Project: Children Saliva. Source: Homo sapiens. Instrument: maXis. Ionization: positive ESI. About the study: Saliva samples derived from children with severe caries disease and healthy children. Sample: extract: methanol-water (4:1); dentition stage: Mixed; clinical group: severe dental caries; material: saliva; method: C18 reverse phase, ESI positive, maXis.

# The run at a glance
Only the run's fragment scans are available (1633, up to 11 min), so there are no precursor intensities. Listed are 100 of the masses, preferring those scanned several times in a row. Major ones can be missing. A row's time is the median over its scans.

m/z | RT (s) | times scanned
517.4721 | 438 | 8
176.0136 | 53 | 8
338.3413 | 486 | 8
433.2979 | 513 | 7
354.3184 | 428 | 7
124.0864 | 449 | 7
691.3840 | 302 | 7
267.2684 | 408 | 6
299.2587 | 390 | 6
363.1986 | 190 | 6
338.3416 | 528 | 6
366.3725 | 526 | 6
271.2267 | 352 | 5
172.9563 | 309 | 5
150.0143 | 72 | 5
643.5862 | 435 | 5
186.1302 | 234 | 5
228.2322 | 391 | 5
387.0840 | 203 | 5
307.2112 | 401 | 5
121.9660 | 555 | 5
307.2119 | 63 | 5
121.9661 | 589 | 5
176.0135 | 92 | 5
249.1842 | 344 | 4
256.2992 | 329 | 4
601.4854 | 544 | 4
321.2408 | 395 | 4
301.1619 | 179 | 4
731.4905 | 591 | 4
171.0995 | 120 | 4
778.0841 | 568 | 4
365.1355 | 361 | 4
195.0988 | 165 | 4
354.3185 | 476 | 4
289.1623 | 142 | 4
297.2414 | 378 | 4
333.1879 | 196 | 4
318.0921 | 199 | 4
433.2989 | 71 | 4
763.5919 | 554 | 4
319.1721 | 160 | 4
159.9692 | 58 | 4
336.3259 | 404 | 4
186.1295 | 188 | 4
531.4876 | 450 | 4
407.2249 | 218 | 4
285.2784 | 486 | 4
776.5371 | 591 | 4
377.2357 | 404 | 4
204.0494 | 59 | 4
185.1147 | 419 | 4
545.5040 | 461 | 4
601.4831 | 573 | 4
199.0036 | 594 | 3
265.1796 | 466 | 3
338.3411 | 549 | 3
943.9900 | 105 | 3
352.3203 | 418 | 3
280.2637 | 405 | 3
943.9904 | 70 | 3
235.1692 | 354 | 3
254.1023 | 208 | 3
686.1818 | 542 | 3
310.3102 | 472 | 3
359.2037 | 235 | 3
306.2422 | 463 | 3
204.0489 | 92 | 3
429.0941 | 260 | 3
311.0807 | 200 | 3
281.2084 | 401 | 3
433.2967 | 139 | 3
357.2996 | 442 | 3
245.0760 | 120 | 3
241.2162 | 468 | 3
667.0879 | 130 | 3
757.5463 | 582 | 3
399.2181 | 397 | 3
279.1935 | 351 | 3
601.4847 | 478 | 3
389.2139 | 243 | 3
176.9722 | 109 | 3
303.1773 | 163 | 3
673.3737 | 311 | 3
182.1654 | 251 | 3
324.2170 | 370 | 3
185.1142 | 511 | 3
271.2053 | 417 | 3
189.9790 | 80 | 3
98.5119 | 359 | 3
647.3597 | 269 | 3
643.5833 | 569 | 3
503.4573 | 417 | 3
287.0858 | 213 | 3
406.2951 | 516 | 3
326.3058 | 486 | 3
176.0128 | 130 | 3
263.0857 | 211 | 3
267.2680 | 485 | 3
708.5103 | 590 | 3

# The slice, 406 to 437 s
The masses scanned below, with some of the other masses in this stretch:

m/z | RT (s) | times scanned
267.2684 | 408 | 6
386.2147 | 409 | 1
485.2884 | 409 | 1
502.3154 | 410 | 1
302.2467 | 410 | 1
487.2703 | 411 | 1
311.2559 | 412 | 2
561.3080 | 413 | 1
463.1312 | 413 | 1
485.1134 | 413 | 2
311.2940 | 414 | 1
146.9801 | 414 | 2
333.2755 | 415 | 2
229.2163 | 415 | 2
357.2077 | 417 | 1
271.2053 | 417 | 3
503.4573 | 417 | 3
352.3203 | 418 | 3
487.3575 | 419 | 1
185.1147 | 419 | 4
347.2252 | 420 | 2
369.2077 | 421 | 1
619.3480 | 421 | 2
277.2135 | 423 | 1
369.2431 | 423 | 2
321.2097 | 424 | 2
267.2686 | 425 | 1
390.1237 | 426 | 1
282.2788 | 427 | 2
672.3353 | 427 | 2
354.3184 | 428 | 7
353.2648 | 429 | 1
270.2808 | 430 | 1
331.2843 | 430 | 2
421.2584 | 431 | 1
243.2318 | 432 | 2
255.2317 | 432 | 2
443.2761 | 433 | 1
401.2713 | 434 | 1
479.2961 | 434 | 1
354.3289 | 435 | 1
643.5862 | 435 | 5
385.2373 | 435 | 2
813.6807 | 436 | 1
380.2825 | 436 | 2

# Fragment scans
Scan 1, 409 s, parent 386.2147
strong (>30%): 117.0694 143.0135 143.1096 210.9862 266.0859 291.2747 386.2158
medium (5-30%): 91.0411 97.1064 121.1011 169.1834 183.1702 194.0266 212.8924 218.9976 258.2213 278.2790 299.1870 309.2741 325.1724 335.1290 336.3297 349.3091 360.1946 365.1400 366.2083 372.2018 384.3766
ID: Losses from the precursor: HF to 366.2083. Small ions: 121.1011 C9H13+, 117.0694 C9H9+.

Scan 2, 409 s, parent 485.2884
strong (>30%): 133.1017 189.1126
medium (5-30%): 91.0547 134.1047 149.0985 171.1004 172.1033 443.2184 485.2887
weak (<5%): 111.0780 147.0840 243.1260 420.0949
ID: Likely CCCc1ccc(C2OC(C(O)CO)C3OC(c4ccc(CCC)cc4)OC(CCC)C3O2)cc1 (C29H40O6, [M+H]+). This scan alone may not settle the call. Confidence 0.77.
Peak formulas, by exact mass: 91.0547 C7H7+ benzyl/tropylium; 133.1017 C10H13+; 171.1004 C9H15O3+; 189.1126 C9H17O4+; 485.2887 C29H41O6+ precursor
Ranked candidates for C29H40O6 [M+H]+: CCCc1ccc(C2OC(C(O)CO)C3OC(c4ccc(CCC)cc4)OC(CCC)C3O2)cc1: 77%; other: 23%

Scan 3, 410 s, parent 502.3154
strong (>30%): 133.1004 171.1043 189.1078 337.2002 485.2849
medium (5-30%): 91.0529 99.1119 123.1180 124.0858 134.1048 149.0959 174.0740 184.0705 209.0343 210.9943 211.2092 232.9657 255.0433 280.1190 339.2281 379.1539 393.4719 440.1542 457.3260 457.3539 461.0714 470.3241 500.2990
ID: Elutes with scan 2, and the two masses fit one molecule, C29H40O6, as [M+H]+ there and [M+NH4]+ here. That would make the ion C29H44NO6+.

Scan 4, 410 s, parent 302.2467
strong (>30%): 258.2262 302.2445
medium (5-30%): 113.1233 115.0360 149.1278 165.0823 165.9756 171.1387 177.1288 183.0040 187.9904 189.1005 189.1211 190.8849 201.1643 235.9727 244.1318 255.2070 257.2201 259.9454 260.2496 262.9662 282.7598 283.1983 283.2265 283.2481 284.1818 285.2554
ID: Small ions: 171.1387 C10H19O2+.

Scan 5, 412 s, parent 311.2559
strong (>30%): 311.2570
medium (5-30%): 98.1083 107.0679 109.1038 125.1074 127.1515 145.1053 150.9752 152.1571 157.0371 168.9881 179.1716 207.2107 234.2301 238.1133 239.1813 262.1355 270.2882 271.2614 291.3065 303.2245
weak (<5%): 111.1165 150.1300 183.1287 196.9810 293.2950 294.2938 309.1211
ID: Small ions: 111.1165 C8H15+.

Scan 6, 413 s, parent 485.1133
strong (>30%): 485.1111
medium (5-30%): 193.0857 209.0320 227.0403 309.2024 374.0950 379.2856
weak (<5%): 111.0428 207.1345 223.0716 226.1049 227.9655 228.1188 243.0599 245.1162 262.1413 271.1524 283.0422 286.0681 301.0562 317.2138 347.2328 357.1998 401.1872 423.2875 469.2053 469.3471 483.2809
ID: Ion formula probably C23H21F3N2NaO3S+. This ion alone may not settle the call.

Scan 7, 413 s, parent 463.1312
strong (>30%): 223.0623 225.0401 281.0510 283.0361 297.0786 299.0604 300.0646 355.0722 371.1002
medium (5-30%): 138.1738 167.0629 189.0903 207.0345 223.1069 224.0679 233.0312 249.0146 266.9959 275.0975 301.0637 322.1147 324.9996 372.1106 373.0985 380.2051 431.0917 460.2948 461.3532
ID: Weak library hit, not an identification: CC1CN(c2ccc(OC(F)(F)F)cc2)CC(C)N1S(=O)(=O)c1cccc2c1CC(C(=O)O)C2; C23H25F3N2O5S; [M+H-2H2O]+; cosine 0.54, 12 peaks.

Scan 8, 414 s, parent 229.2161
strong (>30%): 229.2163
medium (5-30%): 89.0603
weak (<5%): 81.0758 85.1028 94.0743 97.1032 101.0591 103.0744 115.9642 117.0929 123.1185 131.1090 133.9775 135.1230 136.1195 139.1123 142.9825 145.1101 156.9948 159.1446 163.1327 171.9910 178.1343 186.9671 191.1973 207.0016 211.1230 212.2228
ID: Ion C14H29O2+, likely [M+H]+ of C14H28O2; structure open.

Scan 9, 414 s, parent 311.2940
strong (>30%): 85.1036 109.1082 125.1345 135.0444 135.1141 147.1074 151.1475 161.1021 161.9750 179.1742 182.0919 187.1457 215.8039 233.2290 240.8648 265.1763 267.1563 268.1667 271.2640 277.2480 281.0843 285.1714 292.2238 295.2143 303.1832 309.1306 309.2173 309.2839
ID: Ion formula probably C20H39O2+.

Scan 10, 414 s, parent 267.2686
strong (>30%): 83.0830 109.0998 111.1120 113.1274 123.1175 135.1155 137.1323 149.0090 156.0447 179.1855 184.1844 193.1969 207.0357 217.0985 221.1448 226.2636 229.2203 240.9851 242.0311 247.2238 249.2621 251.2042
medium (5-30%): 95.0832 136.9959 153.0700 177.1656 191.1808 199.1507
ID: Small ions: 137.1323 C10H17+, 123.1175 C9H15+.

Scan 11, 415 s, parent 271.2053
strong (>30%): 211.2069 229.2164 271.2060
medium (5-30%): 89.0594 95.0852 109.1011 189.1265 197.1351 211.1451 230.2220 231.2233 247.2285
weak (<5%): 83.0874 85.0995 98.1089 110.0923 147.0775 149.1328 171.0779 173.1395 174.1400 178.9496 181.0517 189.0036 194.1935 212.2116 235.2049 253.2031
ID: Ion formula probably C19H27O+. This scan alone may not settle the call.

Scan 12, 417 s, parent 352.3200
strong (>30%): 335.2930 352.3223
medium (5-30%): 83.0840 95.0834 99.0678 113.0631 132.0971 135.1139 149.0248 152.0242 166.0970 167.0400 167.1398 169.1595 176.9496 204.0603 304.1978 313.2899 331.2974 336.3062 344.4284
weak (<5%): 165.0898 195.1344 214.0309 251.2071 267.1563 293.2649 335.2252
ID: Ion formula probably C22H42NO2+. This scan alone may not settle the call.

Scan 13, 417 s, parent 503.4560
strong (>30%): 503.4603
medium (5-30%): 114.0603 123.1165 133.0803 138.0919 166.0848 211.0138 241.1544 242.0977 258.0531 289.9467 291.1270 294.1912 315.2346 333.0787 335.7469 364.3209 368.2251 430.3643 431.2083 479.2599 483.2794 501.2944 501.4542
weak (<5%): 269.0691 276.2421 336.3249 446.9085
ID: Small ions: 138.0919 C8H12NO+, 123.1165 C9H15+.

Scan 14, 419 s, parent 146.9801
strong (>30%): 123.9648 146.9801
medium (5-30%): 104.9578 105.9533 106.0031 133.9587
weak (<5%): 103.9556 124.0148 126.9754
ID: Likely inorganic or metal-containing ion. Confidence 0.80.

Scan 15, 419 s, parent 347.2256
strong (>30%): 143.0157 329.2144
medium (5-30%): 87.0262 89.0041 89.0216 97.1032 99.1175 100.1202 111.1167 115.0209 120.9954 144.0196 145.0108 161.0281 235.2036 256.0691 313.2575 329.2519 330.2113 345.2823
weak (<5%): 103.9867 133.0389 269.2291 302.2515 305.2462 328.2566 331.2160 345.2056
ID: Ion formula probably C18H35O4S+. Confidence 0.79.
Peak formulas, by exact mass: 87.0262 C4H7S+; 99.1175 C7H15+; 111.1167 C8H15+; 115.0209 C5H7OS+; 120.9954 C3H5O3S+; 143.0157 C6H7O2S+; 269.2291 C17H33S+ (loss of CH2O4); 329.2144 C18H33O3S+ (loss of H2O)

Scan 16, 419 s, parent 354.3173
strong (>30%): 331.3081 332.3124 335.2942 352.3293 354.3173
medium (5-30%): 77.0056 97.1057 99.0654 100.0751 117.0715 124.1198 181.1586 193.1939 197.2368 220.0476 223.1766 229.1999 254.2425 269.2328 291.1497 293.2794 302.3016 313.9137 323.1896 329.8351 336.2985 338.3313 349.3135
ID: Small ions: 99.0654 C3H7N4+.

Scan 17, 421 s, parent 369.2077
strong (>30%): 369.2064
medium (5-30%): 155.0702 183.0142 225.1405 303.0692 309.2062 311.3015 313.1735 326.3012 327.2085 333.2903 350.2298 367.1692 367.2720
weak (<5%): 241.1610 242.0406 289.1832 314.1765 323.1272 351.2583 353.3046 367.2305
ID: Ion formula probably C18H34NaO4S+. This ion alone may not settle the call.

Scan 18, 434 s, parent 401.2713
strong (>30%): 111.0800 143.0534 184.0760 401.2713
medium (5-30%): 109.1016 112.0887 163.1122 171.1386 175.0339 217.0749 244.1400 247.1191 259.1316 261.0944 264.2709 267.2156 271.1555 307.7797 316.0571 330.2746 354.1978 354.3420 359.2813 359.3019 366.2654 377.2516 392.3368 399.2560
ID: Small ions: 171.1386 C10H19O2+, 163.1122 C11H15O+, 109.1016 C8H13+.

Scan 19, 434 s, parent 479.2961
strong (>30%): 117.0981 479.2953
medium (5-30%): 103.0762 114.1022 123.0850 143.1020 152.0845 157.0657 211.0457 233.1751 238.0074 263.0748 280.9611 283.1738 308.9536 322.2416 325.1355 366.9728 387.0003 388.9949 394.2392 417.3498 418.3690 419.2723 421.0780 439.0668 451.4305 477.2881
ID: Losses from the precursor: C2H4O2 to 419.2723. Small ions: 103.0762 C5H11O2+.

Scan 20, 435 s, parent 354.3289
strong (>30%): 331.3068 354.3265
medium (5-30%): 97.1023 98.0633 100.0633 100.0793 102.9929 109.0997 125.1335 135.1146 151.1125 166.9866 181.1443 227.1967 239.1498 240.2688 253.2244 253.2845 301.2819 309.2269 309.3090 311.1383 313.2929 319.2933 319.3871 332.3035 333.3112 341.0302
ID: Small ions: 151.1125 C10H15O+, 125.1335 C9H17+.

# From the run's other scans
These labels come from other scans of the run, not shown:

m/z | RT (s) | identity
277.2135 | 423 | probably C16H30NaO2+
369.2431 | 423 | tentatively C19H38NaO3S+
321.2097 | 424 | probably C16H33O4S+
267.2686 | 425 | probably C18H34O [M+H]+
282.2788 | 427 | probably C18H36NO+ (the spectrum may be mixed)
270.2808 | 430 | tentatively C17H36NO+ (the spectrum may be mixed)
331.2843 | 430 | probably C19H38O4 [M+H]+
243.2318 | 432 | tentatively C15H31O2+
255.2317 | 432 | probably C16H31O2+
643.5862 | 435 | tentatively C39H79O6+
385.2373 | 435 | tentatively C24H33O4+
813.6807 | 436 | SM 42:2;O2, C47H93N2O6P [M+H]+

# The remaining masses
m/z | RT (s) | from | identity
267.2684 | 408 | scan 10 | unknown
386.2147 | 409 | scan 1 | unknown
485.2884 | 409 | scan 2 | likely CCCc1ccc(C2OC(C(O)CO)C3OC(c4ccc(CCC)cc4)OC(CCC)C3O2)cc1, C29H40O6 [M+H]+
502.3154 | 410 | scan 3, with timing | probably [M+NH4]+ of the molecule that gives 485.2884 (C29H40O6)
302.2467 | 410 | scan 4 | unknown
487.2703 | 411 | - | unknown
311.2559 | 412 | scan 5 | unknown
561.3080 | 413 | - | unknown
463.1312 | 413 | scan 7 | unknown
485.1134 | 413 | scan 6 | tentatively C23H21F3N2NaO3S+
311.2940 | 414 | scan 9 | tentatively C20H39O2+
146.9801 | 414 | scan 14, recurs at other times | probably an inorganic or metal-containing ion (perhaps background, or a peak's tail)
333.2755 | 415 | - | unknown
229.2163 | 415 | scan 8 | probably C14H28O2 [M+H]+
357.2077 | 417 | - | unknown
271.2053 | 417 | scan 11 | tentatively C19H27O+
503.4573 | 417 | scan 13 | unknown
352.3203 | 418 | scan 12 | tentatively C22H42NO2+
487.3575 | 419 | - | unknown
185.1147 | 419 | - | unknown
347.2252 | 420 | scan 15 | tentatively C18H35O4S+
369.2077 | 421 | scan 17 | tentatively C18H34NaO4S+
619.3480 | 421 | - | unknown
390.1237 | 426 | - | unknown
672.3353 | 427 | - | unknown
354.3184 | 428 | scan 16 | unknown
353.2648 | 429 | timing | probably [M+Na]+ of the molecule that gives 331.2843 (C19H38O4)
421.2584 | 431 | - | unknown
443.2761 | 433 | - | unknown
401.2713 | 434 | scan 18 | unknown
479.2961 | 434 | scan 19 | unknown
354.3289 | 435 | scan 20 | unknown
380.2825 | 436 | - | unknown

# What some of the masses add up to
- At 409 s, 2 masses probably come from one molecule, likely CCCc1ccc(C2OC(C(O)CO)C3OC(c4ccc(CCC)cc4)OC(CCC)C3O2)cc1 (C29H40O6): 485.2884 [M+H]+ and 502.3154 [M+NH4]+.
- At 430 s, 2 masses probably come from one molecule, C19H38O4: 331.2843 [M+H]+ and 353.2648 [M+Na]+.